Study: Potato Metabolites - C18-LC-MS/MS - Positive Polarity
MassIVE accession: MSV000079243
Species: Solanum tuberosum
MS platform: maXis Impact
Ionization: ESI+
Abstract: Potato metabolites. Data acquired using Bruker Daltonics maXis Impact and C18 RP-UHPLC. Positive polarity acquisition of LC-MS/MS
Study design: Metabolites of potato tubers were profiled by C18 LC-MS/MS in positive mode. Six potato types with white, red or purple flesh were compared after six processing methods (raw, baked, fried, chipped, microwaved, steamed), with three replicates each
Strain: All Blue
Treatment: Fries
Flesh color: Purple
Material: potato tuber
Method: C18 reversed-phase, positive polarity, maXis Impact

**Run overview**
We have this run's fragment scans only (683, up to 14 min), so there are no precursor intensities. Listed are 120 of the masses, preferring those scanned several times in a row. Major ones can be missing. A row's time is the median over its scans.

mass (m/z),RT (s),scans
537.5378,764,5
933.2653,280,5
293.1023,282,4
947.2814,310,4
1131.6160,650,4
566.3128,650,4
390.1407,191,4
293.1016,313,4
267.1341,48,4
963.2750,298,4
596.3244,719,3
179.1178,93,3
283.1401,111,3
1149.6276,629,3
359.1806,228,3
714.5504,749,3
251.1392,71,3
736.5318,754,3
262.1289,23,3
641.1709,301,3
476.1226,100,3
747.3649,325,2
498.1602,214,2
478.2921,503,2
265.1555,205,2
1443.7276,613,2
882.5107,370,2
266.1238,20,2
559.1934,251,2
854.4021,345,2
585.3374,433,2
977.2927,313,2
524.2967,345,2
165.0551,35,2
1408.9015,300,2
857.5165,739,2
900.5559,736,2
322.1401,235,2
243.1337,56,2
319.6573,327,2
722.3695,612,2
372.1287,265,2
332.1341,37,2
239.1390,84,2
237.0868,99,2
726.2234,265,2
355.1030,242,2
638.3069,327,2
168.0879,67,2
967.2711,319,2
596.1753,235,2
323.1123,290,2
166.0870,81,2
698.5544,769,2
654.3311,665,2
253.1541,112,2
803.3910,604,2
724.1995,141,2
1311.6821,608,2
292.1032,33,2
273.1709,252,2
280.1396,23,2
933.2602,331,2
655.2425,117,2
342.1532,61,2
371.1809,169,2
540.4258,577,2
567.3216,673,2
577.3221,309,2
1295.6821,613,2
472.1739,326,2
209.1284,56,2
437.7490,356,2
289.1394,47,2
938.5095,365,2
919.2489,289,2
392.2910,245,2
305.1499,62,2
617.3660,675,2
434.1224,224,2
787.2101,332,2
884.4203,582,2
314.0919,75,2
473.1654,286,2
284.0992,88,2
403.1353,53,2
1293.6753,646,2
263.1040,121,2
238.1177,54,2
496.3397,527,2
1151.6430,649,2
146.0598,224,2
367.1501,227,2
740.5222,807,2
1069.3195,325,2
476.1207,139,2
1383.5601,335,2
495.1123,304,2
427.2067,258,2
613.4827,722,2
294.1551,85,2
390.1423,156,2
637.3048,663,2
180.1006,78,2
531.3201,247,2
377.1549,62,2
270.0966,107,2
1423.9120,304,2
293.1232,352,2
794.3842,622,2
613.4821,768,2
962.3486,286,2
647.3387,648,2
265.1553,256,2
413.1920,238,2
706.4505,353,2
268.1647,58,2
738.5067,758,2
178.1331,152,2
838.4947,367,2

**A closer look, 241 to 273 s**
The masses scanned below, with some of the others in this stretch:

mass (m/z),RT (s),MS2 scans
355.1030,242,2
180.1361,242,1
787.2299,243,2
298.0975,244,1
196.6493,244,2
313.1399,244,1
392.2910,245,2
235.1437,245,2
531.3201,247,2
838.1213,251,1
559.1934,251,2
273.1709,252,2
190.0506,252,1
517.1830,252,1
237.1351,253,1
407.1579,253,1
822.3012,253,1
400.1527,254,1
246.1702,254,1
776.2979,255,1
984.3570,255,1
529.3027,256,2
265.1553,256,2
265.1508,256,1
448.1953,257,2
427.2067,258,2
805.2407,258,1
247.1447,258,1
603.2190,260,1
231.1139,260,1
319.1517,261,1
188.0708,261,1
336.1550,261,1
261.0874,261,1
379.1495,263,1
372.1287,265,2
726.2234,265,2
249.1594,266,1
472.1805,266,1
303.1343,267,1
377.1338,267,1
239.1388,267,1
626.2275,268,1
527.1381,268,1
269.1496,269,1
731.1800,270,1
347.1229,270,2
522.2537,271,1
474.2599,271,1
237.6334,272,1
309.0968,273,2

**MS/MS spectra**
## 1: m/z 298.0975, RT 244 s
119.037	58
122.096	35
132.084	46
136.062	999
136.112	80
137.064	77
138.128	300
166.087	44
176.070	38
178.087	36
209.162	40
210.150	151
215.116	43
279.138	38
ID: C11H16N5O3S+; most likely C11H15N5O3S as [M+H]+. No structure assigned. Estimated probability 0.88.
Ranked candidates for C11H15N5O3S [M+H]+:
  5'-methylthioadenosine, CSCC1OC(n2cnc3c(N)ncnc32)C(O)C1O, p=10%
  CC1(n2cnc3c(N)ncnc32)OC(CO)C(O)C1S, p=5%
  CSC1C(O)C(CO)OC1n1cnc2c(N)ncnc21, p=4%
  not listed, p=81%
Fragment ions:
  136.062 C5H6N5+
  136.112 C9H14N+
  138.128 C9H16N+
  166.087 C9H12NO2+

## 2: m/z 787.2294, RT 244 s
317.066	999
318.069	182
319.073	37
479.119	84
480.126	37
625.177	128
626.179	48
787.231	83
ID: Composition C34H43O21+; not identified further. Estimated probability 1.00. Class: Flavonoids.
Ranked candidates:
  COc1cc(-c2oc3cc(OC4OC(COC5OC(C)C(O)C(O)C5O)C(O)C(O)C4O)cc(O)c3c(=O)c2OC2OC(CO)C(O)C(O)C2O)ccc1O as [M+H]+, p=12%
  COc1cc(-c2oc3cc(OC4OC(CO)C(O)C(O)C4O)cc(O)c3c(=O)c2OC2OC(COC3OC(C)C(O)C(O)C3O)C(O)C(O)C2O)ccc1O as [M+H]+, p=8%
  COc1ccc(-c2oc3cc(OC4OC(CO)C(O)C(O)C4O)cc(O)c3c(=O)c2OC2OC(COC3OC(C)C(O)C(O)C3O)C(O)C(O)C2O)cc1O as [M+H]+, p=7%
  COc1cc(-c2[o+]c3cc(O)cc(OC4OC(CO)C(O)C(O)C4O)c3cc2OC2OC(COC3OC(C)C(O)C(O)C3O)C(O)C(O)C2O)cc(O)c1O as [M]+, p=7%
  not listed, p=66%
Fragment ions:
  317.066 C16H13O7+
  479.119 C22H23O12+
  625.177 C28H33O16+
  787.231 C34H43O21+ precursor

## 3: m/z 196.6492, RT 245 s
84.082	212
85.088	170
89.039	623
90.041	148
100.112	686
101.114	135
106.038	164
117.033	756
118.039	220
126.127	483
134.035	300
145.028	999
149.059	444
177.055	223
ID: No confident match or formula.

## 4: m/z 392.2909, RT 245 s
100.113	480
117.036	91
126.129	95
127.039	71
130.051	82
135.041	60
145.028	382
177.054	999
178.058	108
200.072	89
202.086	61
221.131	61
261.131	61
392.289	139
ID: C22H38N3O3+; most likely C22H37N3O3 as [M+H]+. No structure assigned. This scan alone may not settle the call. Estimated probability 0.91.
Ranked candidates for C22H37N3O3 [M+H]+:
  COc1cc(C=CC(=O)N(CCCCN(C)C)CCCCN(C)C)ccc1O (in silico), p=19%
  not listed, p=81%
Fragment ions:
  100.113 C6H14N+
  126.129 C8H16N+
  127.039 C6H7O3+
  145.028 C9H5O2+
  177.054 C10H9O3+
  202.086 C12H12NO2+
  392.289 C22H38N3O3+ precursor

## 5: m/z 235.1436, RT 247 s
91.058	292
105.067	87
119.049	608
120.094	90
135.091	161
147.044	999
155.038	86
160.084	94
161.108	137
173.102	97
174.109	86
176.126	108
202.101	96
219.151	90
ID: Tentatively Coumaroyl putrescin, NCCCCNC(=O)C=Cc1ccc(O)cc1 (C13H18N2O2, [M+H]+). Estimated probability 0.52. Class: Cinnamic acids and derivatives. This scan alone may not settle the call.
Ranked candidates for C13H18N2O2 [M+H]+:
  Coumaroyl putrescin, NCCCCNC(=O)C=Cc1ccc(O)cc1, p=52%
  not listed, p=48%
Fragment ions:
  105.067 C3H9N2O2+
  119.049 C8H7O+
  135.091 C8H11N2+
  147.044 C9H7O2+ loss of C4H12N2
  161.108 C10H13N2+ loss of C3H6O2

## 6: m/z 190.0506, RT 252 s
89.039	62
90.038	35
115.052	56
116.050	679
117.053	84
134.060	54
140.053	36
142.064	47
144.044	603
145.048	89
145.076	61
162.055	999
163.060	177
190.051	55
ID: Likely Kynurenic acid, O=C(O)c1cc(=O)c2ccccc2[nH]1 (C10H7NO3, [M+H]+). Estimated probability 0.76. Class: Quinolines and derivatives.
Ranked candidates for C10H7NO3 [M+H]+:
  Kynurenic acid, O=C(O)c1cc(=O)c2ccccc2[nH]1, p=76%
  8-hydroxy-2-quinolinecarboxylic acid, O=C(O)c1ccc2cccc(O)c2n1, p=5%
  not listed, p=19%
Fragment ions:
  89.039 C7H5+
  116.050 C8H6N+ loss of C2H2O3
  134.060 C8H8NO+ loss of C2O2
  144.044 C9H6NO+ loss of CH2O2
  162.055 C9H8NO2+ loss of CO
  190.051 C10H8NO3+ precursor

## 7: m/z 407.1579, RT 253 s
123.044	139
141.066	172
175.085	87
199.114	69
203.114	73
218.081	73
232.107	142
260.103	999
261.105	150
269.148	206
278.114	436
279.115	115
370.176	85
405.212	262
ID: Neutral losses: C5H7NO3 to 278.114.

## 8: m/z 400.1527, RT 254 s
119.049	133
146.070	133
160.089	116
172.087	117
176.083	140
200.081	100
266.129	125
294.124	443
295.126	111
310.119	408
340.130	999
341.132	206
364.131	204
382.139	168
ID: C20H22N3O6+; most likely C20H21N3O6 as [M+H]+. No structure assigned. Estimated probability 0.85.
Fragment ions:
  119.049 C8H7O+
  172.087 C10H10N3+
  200.081 C11H10N3O+
  266.129 C16H16N3O+
  294.124 C17H16N3O2+
  310.119 C17H16N3O3+ loss of C3H6O3
  340.130 C18H18N3O4+ loss of C2H4O2
  364.131 C20H18N3O4+ loss of 2 H2O
  382.139 C20H20N3O5+ loss of H2O

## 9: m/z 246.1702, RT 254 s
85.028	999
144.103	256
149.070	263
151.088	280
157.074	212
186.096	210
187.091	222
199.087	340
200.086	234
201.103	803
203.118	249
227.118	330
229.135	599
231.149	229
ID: Ion formula probably C12H24NO4+. Much of the strong signal is not assigned to this ion.

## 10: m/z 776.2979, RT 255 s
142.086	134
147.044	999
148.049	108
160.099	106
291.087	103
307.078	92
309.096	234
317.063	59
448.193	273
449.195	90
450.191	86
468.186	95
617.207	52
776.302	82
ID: C34H50NO19+; most likely C34H49NO19 as [M+H]+. No structure assigned. Estimated probability 0.80.
Fragment ions:
  142.086 C7H12NO2+
  147.044 C9H7O2+
  291.087 C15H15O6+
  309.096 C15H17O7+
  317.063 C16H13O7+
  468.186 C22H30NO10+
  617.207 C27H37O16+
  776.302 C34H50NO19+ precursor

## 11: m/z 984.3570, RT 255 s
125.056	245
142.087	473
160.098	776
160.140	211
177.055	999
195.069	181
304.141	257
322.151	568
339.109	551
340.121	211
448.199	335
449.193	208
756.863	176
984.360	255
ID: Fragments with one fitting formula: 142.087 C7H12NO2+.

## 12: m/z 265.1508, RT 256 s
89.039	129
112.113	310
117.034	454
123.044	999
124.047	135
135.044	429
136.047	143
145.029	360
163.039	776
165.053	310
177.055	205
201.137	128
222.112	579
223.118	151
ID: Fragments with one fitting formula: 112.113 C7H14N+.

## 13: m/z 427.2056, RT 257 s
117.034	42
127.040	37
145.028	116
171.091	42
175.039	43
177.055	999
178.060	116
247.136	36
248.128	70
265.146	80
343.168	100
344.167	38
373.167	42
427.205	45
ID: C20H31N2O8+; most likely C20H30N2O8 as [M+H]+. No structure assigned. Estimated probability 0.91. Class: Cinnamic acids and derivatives.
Ranked candidates for C20H30N2O8 [M+H]+:
  COc1cc(C=CC(=O)NCCCCNCC(=O)C(O)C(O)C(O)CO)ccc1O (in silico), p=22%
  not listed, p=78%
Fragment ions:
  117.034 C8H5O+
  145.028 C9H5O2+
  171.091 C11H11N2+
  175.039 C10H7O3+
  177.055 C10H9O3+
  248.128 C14H18NO3+
  343.168 C19H23N2O4+
  427.205 C20H31N2O8+ precursor

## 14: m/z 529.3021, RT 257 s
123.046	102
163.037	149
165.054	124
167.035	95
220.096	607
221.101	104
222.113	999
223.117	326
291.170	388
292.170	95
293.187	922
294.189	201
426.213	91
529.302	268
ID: C28H41N4O6+; most likely C28H40N4O6 as [M+H]+. No structure assigned. Estimated probability 0.95. Class: Phenols.
Fragment ions:
  165.054 C9H9O3+
  220.096 C12H14NO3+
  222.113 C12H16NO3+
  291.170 C16H23N2O3+
  292.170 C20H22NO+
  293.187 C16H25N2O3+
  529.302 C28H41N4O6+ precursor

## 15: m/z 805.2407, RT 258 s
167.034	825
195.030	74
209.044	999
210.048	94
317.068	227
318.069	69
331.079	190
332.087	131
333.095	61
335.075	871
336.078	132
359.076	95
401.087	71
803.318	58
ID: C34H45O22+; most likely C34H44O22 as [M+H]+. No structure assigned. Estimated probability 0.97.
Fragment ions:
  167.034 C8H7O4+
  195.030 C9H7O5+
  209.044 C10H9O5+
  317.068 C16H13O7+
  331.079 C17H15O7+
  333.095 C17H17O7+
  335.075 C16H15O8+
  359.076 C18H15O8+
  401.087 C20H17O9+

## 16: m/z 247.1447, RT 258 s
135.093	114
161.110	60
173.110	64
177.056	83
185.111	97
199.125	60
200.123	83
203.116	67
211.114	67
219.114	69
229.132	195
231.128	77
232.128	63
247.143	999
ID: Ion formula probably C14H19N2O2+.

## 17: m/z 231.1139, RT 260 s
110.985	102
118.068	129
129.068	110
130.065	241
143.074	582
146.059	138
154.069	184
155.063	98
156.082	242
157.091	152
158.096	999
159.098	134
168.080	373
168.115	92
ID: Likely Tetrahydroharman-3-carboxylic acid, CC1NC(C(=O)O)Cc2c1[nH]c1ccccc21 (C13H14N2O2, [M+H]+). Estimated probability 0.82. Class: Harmala alkaloids.
Ranked candidates for C13H14N2O2 [M+H]+:
  Tetrahydroharman-3-carboxylic acid, CC1NC(C(=O)O)Cc2c1[nH]c1ccccc21, p=82%
  not listed, p=18%
Fragment ions:
  130.065 C9H8N+ indolylmethyl (quinolinium)
  146.059 C9H8NO+ loss of C4H7NO
  156.082 C11H10N+ loss of C2H5NO2
  158.096 C11H12N+ loss of C2H3NO2
  168.080 C12H10N+ loss of CH5NO2

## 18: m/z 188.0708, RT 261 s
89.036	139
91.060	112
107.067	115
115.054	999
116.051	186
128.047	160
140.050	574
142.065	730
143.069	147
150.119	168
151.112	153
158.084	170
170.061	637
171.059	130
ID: Composition C11H10NO2+; not identified further.

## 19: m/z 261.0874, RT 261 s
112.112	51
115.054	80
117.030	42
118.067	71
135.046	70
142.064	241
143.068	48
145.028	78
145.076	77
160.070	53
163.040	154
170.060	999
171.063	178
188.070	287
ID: Tentatively O=C(O)C1Cc2c([nH]c3ccccc23)C(C(=O)O)N1 (C13H12N2O4, [M+H]+). Estimated probability 0.56.
Ranked candidates for C13H12N2O4 [M+H]+:
  O=C(O)C1Cc2c([nH]c3ccccc23)C(C(=O)O)N1, p=56%
  not listed, p=44%
Fragment ions:
  115.054 C9H7+
  117.030 C3H5N2O3+
  142.064 C10H8N+
  145.028 C9H5O2+
  145.076 C9H9N2+
  170.060 C11H8NO+ loss of C2H5NO3
  188.070 C11H10NO2+ loss of C2H3NO2

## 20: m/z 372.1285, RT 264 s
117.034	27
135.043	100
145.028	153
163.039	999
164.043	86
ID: C16H22NO9+; most likely C16H18O9 as [M+NH4]+. No structure assigned. Estimated probability 1.00.
Fragment ions:
  135.043 C8H7O2+
  145.028 C9H5O2+
  163.039 C9H7O3+

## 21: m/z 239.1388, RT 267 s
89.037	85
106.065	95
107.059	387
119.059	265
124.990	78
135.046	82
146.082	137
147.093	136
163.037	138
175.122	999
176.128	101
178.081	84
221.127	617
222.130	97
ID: C12H19N2O3+; most likely C12H18N2O3 as [M+H]+. No structure assigned. Estimated probability 0.91.
Fragment ions:
  106.065 C7H8N+
  107.059 C6H7N2+
  146.082 C6H12NO3+ loss of C6H7N
  175.122 C11H15N2+ loss of CH2O2 + H2O
  221.127 C12H17N2O2+ loss of H2O

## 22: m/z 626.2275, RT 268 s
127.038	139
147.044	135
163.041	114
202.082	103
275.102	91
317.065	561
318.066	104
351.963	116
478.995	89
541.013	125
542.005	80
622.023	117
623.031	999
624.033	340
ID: Ion formula probably C25H40NO17+. This scan alone may not settle the call. Much of the strong signal is not assigned to this ion.

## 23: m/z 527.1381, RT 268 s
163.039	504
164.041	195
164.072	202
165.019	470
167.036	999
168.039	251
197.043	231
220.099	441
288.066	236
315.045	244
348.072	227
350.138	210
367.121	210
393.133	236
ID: Ion formula probably C23H27O14+. This scan alone may not settle the call. Much of the strong signal is not assigned to this ion.

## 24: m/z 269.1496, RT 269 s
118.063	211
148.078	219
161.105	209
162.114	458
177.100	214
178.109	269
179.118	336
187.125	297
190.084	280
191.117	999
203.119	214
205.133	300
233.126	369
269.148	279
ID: Ion formula probably C13H21N2O4+. Estimated probability 0.58.
Ranked candidates for C13H20N2O4 [M+H]+:
  [O-][N+]1(CC(O)CO)CC[N+]([O-])(c2ccccc2)CC1, p=38%
  not listed, p=62%
Fragment ions:
  162.114 C7H16NO3+
  179.118 C10H15N2O+ loss of C3H6O3
  191.117 C11H15N2O+ loss of C2H6O3
  203.119 C12H15N2O+
  205.133 C12H17N2O+ loss of CH2O2 + H2O
  269.148 C13H21N2O4+ precursor

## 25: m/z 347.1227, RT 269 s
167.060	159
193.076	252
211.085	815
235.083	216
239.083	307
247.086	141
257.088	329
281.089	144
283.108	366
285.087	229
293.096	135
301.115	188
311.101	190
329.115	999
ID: C17H19N2O6+; most likely C17H18N2O6 as [M+H]+. No structure assigned. Estimated probability 0.92.
Fragment ions:
  167.060 C11H7N2+
  193.076 C13H9N2+
  211.085 C13H11N2O+
  239.083 C14H11N2O2+
  247.086 C16H11N2O+
  283.108 C16H15N2O3+ loss of CH2O2 + H2O
  285.087 C15H13N2O4+ loss of C2H6O2
  311.101 C17H15N2O4+ loss of 2 H2O
  329.115 C17H17N2O5+ loss of H2O

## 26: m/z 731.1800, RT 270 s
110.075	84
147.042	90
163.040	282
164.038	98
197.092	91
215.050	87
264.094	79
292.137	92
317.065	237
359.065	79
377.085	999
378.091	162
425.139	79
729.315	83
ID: Elutes with scan 20, and together they fit one molecule, C16H18O9, as [M+NH4]+ there and [2M+Na]+ here. So this ion is probably C32H36NaO18+.
Fragment ions:
  147.042 C7H8NaO2+
  163.040 C9H7O3+
  425.139 C18H26NaO10+

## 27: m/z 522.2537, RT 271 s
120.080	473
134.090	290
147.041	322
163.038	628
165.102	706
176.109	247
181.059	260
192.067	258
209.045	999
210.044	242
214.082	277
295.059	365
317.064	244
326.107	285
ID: Ion formula probably C24H36N5O8+. This scan alone may not settle the call. Estimated probability 0.67.
Ranked candidates for C24H35N5O8 [M+H]+:
  CC(C)C(NC(=O)C(CCC(=O)O)NC(=O)C(CCC(N)=O)NC(=O)C(N)Cc1ccccc1)C(=O)O (in silico), p=13%
  not listed, p=87%
Fragment ions:
  120.080 C8H10N+
  147.041 C4H7N2O4+
  163.038 C9H7O3+
  165.102 C9H13N2O+
  214.082 C8H12N3O4+
  317.064 C16H13O7+
  326.107 C12H16N5O6+

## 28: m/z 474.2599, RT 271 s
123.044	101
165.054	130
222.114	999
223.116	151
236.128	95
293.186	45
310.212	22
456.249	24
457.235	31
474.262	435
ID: Likely Di-dihydrocaffeoyl spermidine, O=C(CCc1ccc(O)c(O)c1)NCCCCNCCCNC(=O)CCc1ccc(O)c(O)c1 (C25H35N3O6, [M+H]+). Estimated probability 0.80. Class: Phenols.
Ranked candidates for C25H35N3O6 [M+H]+:
  Di-dihydrocaffeoyl spermidine, O=C(CCc1ccc(O)c(O)c1)NCCCCNCCCNC(=O)CCc1ccc(O)c(O)c1, p=80%
  NCCCCN(CCCNC(=O)CCc1ccc(O)c(O)c1)C(=O)CCc1ccc(O)c(O)c1, p=6%
  NCCCNCCCCN(C(=O)CCc1ccc(O)c(O)c1)C(=O)CCc1ccc(O)c(O)c1, p=3%
  NCCCN(CCCCNC(=O)CCc1ccc(O)c(O)c1)C(=O)CCc1ccc(O)c(O)c1, p=3%
  not listed, p=8%
Fragment ions:
  123.044 C7H7O2+ (piece *Cc1ccc(O)c(O)c1)
  165.054 C9H9O3+ (piece *C(=O)CCc1ccc(O)c(O)c1)
  236.128 C13H18NO3+ (piece *CCCCNC(=O)CCc1ccc(O)c(O)c1)
  293.186 C16H25N2O3+
  474.262 C25H36N3O6+ precursor

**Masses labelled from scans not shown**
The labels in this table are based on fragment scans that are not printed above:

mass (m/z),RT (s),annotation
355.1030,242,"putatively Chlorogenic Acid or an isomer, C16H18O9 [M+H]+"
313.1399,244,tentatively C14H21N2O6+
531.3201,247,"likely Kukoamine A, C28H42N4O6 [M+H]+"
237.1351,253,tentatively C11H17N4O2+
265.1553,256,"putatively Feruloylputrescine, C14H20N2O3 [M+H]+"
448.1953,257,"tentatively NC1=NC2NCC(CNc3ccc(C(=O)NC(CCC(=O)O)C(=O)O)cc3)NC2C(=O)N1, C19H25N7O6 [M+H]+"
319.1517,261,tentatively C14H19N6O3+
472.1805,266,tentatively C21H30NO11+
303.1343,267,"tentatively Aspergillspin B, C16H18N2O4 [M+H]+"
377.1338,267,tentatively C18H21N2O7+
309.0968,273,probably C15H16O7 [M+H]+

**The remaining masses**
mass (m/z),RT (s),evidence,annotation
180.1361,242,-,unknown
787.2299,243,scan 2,C34H43O21+
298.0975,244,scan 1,probably C11H15N5O3S [M+H]+
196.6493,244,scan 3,unknown
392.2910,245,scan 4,probably C22H37N3O3 [M+H]+
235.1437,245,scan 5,"tentatively Coumaroyl putrescin, C13H18N2O2 [M+H]+"
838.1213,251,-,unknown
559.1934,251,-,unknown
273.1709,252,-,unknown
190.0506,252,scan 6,"likely Kynurenic acid, C10H7NO3 [M+H]+"
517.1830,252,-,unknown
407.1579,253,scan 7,unknown
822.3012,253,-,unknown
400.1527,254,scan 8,probably C20H21N3O6 [M+H]+
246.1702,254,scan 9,tentatively C12H24NO4+ (the spectrum may be mixed)
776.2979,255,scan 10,probably C34H49NO19 [M+H]+
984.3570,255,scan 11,unknown
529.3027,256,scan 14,probably C28H40N4O6 [M+H]+
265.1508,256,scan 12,unknown
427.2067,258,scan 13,probably C20H30N2O8 [M+H]+
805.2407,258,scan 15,probably C34H44O22 [M+H]+
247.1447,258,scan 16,tentatively C14H19N2O2+
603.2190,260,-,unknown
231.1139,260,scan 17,"likely Tetrahydroharman-3-carboxylic acid, C13H14N2O2 [M+H]+"
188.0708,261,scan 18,probably C11H10NO2+
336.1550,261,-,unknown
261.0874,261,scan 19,"tentatively O=C(O)C1Cc2c([nH]c3ccccc23)C(C(=O)O)N1, C13H12N2O4 [M+H]+"
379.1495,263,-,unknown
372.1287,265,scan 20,probably C16H18O9 [M+NH4]+
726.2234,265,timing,probably [2M+NH4]+ of the molecule that gives 372.1287 (C16H18O9)
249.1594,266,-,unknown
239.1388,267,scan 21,probably C12H18N2O3 [M+H]+
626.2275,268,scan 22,tentatively C25H40NO17+ (the spectrum may be mixed)
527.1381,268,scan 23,tentatively C23H27O14+ (the spectrum may be mixed)
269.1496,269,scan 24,tentatively C13H21N2O4+
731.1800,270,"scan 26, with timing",probably [2M+Na]+ of the molecule that gives 372.1287 (C16H18O9)
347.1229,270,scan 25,probably C17H18N2O6 [M+H]+
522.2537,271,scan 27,tentatively C24H36N5O8+
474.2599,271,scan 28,"likely Di-dihydrocaffeoyl spermidine, C25H35N3O6 [M+H]+"
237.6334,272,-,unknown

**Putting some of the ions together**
- At 265 s, 3 masses probably come from one molecule, C16H18O9: 372.1287 [M+NH4]+, 731.1800 [2M+Na]+ and 726.2234 [2M+NH4]+.